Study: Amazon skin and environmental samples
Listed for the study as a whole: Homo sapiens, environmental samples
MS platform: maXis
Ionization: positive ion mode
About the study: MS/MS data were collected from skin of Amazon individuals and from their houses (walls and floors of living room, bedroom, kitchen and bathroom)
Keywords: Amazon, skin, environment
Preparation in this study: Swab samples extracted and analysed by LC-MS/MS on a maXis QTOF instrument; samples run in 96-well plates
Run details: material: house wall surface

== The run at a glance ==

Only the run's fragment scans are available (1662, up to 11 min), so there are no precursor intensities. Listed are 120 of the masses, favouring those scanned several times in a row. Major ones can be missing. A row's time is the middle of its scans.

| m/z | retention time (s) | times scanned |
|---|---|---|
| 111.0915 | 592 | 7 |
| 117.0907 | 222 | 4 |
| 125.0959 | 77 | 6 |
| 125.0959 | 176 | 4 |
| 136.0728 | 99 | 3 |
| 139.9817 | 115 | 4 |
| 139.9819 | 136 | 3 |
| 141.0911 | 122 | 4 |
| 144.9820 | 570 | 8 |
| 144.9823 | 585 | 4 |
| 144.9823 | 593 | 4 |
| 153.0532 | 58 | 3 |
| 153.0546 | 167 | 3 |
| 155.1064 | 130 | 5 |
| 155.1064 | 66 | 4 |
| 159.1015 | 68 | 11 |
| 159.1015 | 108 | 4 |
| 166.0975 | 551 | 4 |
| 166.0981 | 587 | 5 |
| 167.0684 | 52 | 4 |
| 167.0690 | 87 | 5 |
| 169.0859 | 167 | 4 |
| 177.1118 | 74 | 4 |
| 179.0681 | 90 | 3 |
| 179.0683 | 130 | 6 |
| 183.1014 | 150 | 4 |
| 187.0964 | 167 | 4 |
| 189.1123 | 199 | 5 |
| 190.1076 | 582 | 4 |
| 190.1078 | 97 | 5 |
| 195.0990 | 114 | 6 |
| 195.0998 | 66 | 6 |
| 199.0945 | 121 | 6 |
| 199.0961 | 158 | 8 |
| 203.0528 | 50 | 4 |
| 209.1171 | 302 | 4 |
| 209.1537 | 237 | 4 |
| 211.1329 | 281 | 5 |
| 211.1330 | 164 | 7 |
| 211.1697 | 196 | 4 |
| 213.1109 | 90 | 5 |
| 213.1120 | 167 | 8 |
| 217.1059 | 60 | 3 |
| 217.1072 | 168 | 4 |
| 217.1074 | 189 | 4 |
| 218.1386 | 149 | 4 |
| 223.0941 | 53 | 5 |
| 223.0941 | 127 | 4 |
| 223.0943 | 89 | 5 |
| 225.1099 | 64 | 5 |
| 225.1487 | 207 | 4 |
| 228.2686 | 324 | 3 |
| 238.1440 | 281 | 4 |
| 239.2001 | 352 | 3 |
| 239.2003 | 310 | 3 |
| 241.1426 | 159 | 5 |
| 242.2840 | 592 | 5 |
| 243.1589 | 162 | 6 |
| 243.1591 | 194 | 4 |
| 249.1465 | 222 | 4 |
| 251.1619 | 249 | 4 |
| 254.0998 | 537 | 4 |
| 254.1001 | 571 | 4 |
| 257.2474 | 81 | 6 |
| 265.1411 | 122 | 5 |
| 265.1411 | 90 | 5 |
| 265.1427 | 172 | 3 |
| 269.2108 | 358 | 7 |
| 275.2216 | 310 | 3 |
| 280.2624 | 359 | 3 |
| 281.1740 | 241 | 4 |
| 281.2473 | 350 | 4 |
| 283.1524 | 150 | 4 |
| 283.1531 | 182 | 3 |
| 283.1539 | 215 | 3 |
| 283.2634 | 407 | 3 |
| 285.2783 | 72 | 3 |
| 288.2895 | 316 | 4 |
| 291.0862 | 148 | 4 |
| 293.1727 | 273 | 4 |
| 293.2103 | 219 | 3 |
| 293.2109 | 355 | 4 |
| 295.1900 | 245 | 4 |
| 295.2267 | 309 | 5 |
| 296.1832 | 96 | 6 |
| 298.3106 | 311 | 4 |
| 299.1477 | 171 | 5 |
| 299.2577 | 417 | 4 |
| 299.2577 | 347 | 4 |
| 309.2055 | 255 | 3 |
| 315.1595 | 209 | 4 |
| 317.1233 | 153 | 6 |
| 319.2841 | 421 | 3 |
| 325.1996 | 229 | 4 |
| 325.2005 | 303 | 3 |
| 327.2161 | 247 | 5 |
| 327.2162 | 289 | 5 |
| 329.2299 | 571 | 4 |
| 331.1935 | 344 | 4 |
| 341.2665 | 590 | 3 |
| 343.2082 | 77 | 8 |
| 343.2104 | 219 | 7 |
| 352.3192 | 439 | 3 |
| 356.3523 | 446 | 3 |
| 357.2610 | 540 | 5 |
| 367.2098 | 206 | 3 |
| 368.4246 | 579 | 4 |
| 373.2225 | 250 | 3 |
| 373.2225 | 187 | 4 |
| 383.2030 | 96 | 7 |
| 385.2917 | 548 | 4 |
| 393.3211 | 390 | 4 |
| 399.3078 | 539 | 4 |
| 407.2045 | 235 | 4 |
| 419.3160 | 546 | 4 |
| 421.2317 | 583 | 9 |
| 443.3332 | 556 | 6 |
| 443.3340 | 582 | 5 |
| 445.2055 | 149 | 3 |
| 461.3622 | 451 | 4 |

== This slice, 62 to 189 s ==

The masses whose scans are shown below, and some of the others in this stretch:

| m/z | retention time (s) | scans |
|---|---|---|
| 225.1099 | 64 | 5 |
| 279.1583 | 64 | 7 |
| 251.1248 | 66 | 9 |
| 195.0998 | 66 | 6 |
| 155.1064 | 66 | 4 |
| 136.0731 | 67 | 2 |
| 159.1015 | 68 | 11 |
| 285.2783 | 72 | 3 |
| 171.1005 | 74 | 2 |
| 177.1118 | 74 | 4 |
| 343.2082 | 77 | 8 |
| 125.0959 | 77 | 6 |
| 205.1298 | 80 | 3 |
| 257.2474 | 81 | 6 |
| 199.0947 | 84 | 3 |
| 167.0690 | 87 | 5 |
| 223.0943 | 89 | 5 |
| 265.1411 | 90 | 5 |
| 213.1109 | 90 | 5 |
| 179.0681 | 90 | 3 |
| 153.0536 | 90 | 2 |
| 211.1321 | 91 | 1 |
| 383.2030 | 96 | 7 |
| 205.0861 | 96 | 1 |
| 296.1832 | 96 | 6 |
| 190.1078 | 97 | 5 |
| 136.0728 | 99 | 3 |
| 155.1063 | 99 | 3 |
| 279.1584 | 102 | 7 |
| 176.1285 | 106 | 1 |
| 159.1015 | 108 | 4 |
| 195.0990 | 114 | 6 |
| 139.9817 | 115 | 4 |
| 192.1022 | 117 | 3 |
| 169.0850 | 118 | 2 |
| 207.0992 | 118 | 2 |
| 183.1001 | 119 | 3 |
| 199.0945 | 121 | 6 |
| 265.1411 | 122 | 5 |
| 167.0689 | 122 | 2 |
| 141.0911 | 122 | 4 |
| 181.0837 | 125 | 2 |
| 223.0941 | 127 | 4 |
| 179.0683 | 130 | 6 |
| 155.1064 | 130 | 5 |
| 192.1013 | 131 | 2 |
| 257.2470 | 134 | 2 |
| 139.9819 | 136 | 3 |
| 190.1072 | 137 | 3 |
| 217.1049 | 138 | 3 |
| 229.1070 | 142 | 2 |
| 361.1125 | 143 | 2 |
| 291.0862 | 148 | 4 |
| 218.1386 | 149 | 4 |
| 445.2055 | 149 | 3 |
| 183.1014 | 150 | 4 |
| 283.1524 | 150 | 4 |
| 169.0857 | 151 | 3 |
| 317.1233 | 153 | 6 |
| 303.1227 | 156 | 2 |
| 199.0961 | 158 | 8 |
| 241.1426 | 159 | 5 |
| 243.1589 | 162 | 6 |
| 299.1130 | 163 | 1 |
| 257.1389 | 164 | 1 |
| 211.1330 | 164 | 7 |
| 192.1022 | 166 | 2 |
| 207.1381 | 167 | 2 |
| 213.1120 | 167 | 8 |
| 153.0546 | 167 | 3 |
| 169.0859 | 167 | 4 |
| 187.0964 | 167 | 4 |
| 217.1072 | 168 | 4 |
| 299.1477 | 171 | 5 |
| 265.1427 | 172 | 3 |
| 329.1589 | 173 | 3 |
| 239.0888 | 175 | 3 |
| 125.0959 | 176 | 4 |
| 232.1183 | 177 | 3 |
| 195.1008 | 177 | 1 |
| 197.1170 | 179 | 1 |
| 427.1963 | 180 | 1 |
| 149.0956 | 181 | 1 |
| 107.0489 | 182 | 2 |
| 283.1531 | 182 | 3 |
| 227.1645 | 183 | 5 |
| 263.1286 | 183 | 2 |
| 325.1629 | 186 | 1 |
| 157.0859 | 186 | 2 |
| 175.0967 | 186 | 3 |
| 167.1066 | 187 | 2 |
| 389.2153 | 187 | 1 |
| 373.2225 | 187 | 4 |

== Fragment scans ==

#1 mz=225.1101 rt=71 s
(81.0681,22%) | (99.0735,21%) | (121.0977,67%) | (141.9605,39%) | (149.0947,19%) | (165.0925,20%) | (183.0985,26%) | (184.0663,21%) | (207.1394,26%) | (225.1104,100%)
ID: Tentative composition C10H18NaO4+.

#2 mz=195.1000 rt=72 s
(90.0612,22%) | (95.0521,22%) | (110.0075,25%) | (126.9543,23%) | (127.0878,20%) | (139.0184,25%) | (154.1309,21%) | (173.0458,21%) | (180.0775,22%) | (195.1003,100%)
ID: Ion formula C9H16NaO3+; adduct and structure open. Another ion of the same compound would help confirm this. Some main peaks are unassigned, so the spectrum may be mixed.

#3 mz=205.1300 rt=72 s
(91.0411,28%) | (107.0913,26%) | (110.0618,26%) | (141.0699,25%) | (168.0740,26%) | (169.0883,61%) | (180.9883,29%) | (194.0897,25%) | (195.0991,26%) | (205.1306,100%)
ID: No confident match or formula.

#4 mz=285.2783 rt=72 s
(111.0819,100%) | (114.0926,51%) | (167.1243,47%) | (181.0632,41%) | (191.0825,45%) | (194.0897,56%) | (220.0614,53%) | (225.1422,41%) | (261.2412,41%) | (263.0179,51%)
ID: Tentative composition C18H37O2+. A better scan would help confirm this. Some main peaks are unassigned, so the spectrum may be mixed.

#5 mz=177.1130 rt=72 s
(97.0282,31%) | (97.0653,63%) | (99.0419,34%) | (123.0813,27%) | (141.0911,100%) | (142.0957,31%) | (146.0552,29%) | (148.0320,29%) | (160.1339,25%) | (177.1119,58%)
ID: Likely formula C8H16O4 ([M+H]+, ion C8H17O4+). Some main peaks are unassigned, so the spectrum may be mixed.

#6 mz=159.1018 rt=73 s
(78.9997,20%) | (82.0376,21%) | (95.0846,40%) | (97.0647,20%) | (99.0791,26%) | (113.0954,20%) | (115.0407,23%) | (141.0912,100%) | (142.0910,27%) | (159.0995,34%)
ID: Ion formula C8H15O3+; adduct and structure open. Some main peaks are unassigned, so the spectrum may be mixed.

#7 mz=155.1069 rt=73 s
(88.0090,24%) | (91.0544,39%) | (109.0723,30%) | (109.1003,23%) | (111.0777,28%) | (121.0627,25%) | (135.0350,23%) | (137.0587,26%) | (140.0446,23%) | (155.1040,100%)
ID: Neutral losses: CH2O2 to 109.1003.

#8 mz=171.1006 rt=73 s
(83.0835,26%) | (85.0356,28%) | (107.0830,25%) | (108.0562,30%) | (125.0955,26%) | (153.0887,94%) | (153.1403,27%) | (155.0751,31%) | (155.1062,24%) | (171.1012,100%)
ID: Ion formula C9H15O3+; adduct and structure open. A better scan would help confirm this. Some main peaks are unassigned, so the spectrum may be mixed.

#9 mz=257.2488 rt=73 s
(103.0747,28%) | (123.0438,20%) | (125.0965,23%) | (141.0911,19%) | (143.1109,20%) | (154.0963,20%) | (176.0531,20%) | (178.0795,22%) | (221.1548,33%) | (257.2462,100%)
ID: Tentative composition C16H33O2+. A better scan would help confirm this. Some main peaks are unassigned, so the spectrum may be mixed.

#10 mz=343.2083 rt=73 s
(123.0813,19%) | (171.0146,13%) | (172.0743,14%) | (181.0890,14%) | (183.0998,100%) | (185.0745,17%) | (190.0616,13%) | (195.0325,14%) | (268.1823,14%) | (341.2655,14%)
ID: Tentative composition C16H32NaO6+. A better scan would help confirm this.

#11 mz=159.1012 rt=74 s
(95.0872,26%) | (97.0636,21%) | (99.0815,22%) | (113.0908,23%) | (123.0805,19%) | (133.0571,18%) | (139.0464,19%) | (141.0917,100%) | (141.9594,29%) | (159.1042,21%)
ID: Tentative composition C8H15O3+. Some main peaks are unassigned, so the spectrum may be mixed.

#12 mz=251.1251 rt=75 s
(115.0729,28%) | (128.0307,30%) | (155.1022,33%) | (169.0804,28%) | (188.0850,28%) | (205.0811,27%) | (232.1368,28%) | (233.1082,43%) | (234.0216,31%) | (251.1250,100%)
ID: Tentative composition C12H20NaO4+. A better scan would help confirm this. Some main peaks are unassigned, so the spectrum may be mixed.

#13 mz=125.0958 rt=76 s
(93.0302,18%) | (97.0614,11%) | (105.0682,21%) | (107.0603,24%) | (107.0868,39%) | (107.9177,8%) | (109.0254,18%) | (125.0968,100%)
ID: Tentative composition C8H13O+. A better scan would help confirm this.

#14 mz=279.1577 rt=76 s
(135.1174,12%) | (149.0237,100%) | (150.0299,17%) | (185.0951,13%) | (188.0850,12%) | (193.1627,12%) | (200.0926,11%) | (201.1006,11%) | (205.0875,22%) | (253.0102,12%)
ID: Ion formula C16H23O4+; adduct and structure open. A better scan would help confirm this.

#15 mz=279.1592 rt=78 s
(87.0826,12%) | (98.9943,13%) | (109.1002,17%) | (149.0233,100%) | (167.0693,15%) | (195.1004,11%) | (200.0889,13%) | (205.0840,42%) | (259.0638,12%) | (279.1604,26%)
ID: [M+H]+ of C16H22O4; a weak lead is Dibutyl phthalate, CCCCOC(=O)c1ccccc1C(=O)OCCCC or something close to it. (p = 0.52). Likely class: Benzene and substituted derivatives.
Annotated peaks: 279.1604 C16H23O4+ (precursor) | 195.1004 C11H15O3+ | 167.0693 C9H11O3+ | 149.0233 C8H5O3+ | 109.1002 C8H13+
Possible structures for C16H22O4 [M+H]+ (probability): Dibutyl phthalate, CCCCOC(=O)c1ccccc1C(=O)OCCCC, p=0.24 | Butyl isobutyl phthalate, CCCCOC(=O)c1ccccc1C(=O)OCC(C)C, p=0.06 | Octyl hydrogen phthalate, CCCCCCCCOC(=O)c1ccccc1C(=O)O, p=0.03 | other, p=0.67

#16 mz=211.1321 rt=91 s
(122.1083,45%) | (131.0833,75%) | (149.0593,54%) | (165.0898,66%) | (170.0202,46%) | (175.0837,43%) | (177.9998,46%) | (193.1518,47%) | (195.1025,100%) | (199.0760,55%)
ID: Tentative composition C12H19O3+. Some main peaks are unassigned, so the spectrum may be mixed.

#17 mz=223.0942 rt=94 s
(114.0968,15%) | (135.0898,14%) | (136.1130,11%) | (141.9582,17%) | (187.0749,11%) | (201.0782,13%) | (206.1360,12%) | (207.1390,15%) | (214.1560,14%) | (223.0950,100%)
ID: Tentative composition C10H16NaO4+. A better scan would help confirm this.

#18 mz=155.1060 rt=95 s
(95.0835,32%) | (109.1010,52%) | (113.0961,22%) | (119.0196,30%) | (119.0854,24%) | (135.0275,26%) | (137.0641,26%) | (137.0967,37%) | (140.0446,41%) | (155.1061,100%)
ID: Tentative composition C9H15O2+.

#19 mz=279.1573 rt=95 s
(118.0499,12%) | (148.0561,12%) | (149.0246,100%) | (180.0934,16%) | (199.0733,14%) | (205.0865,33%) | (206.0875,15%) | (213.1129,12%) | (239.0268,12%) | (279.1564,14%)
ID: Ion formula C16H23O4+; adduct and structure open. A better scan would help confirm this.

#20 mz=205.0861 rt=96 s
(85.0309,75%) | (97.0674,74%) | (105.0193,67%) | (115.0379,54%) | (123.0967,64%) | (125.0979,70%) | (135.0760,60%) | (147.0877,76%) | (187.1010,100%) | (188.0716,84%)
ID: Tentative composition C12H13O3+. The call may need more than this one scan. Some main peaks are unassigned, so the spectrum may be mixed.

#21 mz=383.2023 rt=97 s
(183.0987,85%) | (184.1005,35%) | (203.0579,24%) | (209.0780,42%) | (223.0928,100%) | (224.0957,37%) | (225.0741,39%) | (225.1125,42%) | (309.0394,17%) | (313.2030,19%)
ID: Not annotated.

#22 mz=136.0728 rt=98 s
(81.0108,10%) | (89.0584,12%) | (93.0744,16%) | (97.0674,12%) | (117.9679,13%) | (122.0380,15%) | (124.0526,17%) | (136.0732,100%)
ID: Tentative composition C6H11NNaO+. A better scan would help confirm this.

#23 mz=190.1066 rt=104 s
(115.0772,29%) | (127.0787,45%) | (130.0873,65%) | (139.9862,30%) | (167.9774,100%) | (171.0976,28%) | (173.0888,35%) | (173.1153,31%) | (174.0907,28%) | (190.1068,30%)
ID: Ion formula C8H16NO4+; adduct and structure open. A better scan would help confirm this. Some main peaks are unassigned, so the spectrum may be mixed.

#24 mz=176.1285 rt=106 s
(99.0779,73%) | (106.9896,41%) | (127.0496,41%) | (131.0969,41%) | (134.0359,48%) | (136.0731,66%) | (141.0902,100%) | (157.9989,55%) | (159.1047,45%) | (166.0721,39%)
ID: Ion formula C8H18NO3+; adduct and structure open. Some main peaks are unassigned, so the spectrum may be mixed.

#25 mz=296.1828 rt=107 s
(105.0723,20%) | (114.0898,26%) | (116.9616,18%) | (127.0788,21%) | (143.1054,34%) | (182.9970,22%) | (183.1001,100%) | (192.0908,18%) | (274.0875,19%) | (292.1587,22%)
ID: Not annotated.

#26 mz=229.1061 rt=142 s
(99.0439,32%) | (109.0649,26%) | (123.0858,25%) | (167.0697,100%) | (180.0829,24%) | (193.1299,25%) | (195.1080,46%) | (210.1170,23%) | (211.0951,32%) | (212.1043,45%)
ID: Tentative composition C11H17O5+. A better scan would help confirm this. Some main peaks are unassigned, so the spectrum may be mixed.

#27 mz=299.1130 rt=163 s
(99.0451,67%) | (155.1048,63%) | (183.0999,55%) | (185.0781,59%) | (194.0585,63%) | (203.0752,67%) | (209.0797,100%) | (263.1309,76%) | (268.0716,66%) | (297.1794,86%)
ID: Tentative composition C14H19O7+. Some main peaks are unassigned, so the spectrum may be mixed.

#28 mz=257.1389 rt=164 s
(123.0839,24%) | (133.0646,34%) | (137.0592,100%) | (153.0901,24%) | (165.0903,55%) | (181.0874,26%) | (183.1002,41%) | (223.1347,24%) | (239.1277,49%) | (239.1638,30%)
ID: Tentative composition C13H21O5+.

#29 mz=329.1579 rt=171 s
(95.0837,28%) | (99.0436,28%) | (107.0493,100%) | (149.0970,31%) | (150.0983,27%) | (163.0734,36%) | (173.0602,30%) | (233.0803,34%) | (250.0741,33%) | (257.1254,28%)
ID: Tentative composition C16H25O7+. A better scan would help confirm this. Some main peaks are unassigned, so the spectrum may be mixed.

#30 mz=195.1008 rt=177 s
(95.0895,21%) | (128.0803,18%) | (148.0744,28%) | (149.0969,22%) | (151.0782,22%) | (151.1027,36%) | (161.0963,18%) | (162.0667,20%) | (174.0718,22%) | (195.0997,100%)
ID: By mass alone: 149.0969 C10H13O+.

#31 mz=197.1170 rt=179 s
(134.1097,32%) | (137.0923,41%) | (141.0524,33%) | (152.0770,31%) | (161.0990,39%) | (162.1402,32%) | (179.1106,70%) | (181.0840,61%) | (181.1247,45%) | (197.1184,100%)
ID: Tentative composition C11H17O3+. Some main peaks are unassigned, so the spectrum may be mixed.

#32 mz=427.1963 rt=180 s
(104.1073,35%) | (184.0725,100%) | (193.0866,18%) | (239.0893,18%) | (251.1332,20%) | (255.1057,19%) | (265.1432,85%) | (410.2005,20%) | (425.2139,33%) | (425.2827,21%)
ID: Neutral losses: C6H10O5 to 265.1432. By mass alone: 104.1073 C5H14NO+.

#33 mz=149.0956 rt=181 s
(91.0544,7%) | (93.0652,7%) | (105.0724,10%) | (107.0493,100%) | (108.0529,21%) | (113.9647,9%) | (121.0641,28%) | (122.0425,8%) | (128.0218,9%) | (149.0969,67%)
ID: Tentative composition C10H13O+. A better scan would help confirm this. (p = 0.86).
Annotated peaks: 149.0969 C10H13O+ (precursor) | 121.0641 C8H9O+ | 107.0493 C7H7O+ | 91.0544 C7H7+

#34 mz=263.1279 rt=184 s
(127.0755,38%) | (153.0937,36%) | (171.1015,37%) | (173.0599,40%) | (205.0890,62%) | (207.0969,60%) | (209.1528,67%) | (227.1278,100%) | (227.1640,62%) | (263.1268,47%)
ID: Likely formula C15H18O4 ([M+H]+, ion C15H19O4+). Some main peaks are unassigned, so the spectrum may be mixed.

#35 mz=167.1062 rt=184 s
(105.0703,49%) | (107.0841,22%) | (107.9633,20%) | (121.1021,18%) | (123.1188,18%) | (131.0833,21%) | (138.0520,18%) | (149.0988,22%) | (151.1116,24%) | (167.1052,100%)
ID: Tentative composition C10H15O2+.

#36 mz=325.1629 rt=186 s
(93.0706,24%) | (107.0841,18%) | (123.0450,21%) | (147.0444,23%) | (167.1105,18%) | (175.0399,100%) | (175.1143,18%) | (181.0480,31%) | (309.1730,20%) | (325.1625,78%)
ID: Tentative composition C15H26NaO6+. The call may need more than this one scan.

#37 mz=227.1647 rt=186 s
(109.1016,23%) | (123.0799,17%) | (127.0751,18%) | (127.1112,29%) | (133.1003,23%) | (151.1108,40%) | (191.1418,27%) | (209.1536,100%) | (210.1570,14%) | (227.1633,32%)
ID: Ion formula C13H23O3+; adduct and structure open. (p = 1.00).
Annotated peaks: 227.1633 C13H23O3+ (precursor) | 209.1536 C13H21O2+ | 191.1418 C13H19O+ | 151.1108 C10H15O+ | 133.1003 C10H13+ | 127.1112 C8H15O+ | 127.0751 C7H11O2+ | 123.0799 C8H11O+ | 109.1016 C8H13+

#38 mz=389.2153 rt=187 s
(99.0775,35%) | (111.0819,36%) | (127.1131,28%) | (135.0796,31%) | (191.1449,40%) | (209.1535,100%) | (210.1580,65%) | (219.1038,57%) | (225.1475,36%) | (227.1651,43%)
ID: Tentative composition C19H33O8+. A better scan would help confirm this.

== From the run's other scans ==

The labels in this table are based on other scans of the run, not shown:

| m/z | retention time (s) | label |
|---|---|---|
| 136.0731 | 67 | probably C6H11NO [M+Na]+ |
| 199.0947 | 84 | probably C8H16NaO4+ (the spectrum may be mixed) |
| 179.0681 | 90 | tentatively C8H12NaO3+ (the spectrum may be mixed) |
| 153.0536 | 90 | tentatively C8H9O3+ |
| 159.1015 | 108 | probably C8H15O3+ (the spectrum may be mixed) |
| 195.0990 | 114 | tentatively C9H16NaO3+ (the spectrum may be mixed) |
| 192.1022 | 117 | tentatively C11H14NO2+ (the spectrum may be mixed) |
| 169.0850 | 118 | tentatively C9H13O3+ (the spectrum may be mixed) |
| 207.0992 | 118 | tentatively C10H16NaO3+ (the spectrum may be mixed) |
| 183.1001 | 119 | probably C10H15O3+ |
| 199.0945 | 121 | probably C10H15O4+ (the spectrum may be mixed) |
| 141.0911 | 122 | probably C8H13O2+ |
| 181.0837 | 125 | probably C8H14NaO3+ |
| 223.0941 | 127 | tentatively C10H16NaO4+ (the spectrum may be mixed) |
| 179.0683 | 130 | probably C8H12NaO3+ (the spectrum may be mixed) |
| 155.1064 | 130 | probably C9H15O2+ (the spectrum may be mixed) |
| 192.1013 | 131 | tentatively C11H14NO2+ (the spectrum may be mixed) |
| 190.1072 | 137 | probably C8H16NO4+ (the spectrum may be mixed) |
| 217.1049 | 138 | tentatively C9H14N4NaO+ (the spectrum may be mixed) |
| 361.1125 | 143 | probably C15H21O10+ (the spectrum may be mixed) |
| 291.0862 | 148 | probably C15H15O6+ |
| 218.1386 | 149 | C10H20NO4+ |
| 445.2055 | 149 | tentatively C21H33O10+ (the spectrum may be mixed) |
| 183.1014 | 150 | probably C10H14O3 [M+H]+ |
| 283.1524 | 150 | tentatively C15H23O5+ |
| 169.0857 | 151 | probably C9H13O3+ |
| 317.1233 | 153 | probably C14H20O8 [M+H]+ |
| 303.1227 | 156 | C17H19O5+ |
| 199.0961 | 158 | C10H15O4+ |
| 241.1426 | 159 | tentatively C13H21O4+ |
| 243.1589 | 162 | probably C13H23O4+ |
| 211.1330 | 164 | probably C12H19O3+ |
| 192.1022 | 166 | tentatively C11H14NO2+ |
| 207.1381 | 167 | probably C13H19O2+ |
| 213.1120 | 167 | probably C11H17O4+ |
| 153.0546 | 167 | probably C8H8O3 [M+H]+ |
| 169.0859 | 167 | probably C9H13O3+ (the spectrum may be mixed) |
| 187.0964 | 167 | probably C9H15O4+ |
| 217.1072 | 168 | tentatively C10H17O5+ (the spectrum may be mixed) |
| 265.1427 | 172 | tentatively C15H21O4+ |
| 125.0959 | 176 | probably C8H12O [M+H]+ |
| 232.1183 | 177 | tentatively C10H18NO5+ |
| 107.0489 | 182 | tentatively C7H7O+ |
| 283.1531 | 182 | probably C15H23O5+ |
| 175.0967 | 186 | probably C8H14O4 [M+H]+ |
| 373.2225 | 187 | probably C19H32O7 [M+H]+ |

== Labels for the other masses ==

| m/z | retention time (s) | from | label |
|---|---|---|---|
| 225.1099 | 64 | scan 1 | tentatively C10H18NaO4+ |
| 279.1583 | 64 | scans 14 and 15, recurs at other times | tentatively Dibutyl phthalate or an isomer, C16H22O4 [M+H]+, usually a lab contaminant (perhaps background, or a peak's tail) |
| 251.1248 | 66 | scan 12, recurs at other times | tentatively C12H20NaO4+ (the spectrum may be mixed) (perhaps background, or a peak's tail) |
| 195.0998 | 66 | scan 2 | probably C9H16NaO3+ (the spectrum may be mixed) |
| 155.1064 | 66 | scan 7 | unknown |
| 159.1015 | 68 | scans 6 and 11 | probably C8H15O3+ (the spectrum may be mixed) |
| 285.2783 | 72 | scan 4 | tentatively C18H37O2+ (the spectrum may be mixed) |
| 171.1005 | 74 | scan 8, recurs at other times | probably C9H15O3+ (the spectrum may be mixed) (perhaps background, or a peak's tail) |
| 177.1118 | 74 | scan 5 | probably C8H16O4 [M+H]+ (the spectrum may be mixed) |
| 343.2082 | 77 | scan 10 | tentatively C16H32NaO6+ |
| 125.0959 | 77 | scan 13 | tentatively C8H13O+ |
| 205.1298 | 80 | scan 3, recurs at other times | unknown (perhaps background, or a peak's tail) |
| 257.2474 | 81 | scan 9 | tentatively C16H33O2+ (the spectrum may be mixed) |
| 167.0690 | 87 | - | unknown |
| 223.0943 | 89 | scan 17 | tentatively C10H16NaO4+ |
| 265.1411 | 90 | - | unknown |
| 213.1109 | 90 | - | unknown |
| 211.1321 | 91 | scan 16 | tentatively C12H19O3+ (the spectrum may be mixed) |
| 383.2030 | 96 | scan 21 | unknown |
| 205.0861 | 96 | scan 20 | tentatively C12H13O3+ (the spectrum may be mixed) |
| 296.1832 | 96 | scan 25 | unknown |
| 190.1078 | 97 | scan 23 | probably C8H16NO4+ (the spectrum may be mixed) |
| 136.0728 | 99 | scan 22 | tentatively C6H11NNaO+ |
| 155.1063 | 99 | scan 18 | tentatively C9H15O2+ |
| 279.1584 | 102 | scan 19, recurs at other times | probably C16H23O4+ (perhaps background, or a peak's tail) |
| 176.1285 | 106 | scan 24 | probably C8H18NO3+ (the spectrum may be mixed) |
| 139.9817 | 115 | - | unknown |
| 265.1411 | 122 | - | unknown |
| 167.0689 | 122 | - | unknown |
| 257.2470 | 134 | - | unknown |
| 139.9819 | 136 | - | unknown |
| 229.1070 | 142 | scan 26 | tentatively C11H17O5+ (the spectrum may be mixed) |
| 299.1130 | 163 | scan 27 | tentatively C14H19O7+ (the spectrum may be mixed) |
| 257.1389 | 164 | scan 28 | tentatively C13H21O5+ |
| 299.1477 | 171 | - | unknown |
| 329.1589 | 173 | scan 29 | tentatively C16H25O7+ (the spectrum may be mixed) |
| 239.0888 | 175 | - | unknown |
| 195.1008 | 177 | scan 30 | unknown |
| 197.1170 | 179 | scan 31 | tentatively C11H17O3+ (the spectrum may be mixed) |
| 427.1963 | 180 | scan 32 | unknown |
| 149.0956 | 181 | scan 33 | tentatively C10H13O+ |
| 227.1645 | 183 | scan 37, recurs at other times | C13H23O3+ (perhaps background, or a peak's tail) |
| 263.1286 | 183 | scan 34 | probably C15H18O4 [M+H]+ (the spectrum may be mixed) |
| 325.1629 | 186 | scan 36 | tentatively C15H26NaO6+ |
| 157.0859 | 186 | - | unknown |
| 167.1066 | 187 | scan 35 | tentatively C10H15O2+ |
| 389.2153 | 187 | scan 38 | tentatively C19H33O8+ |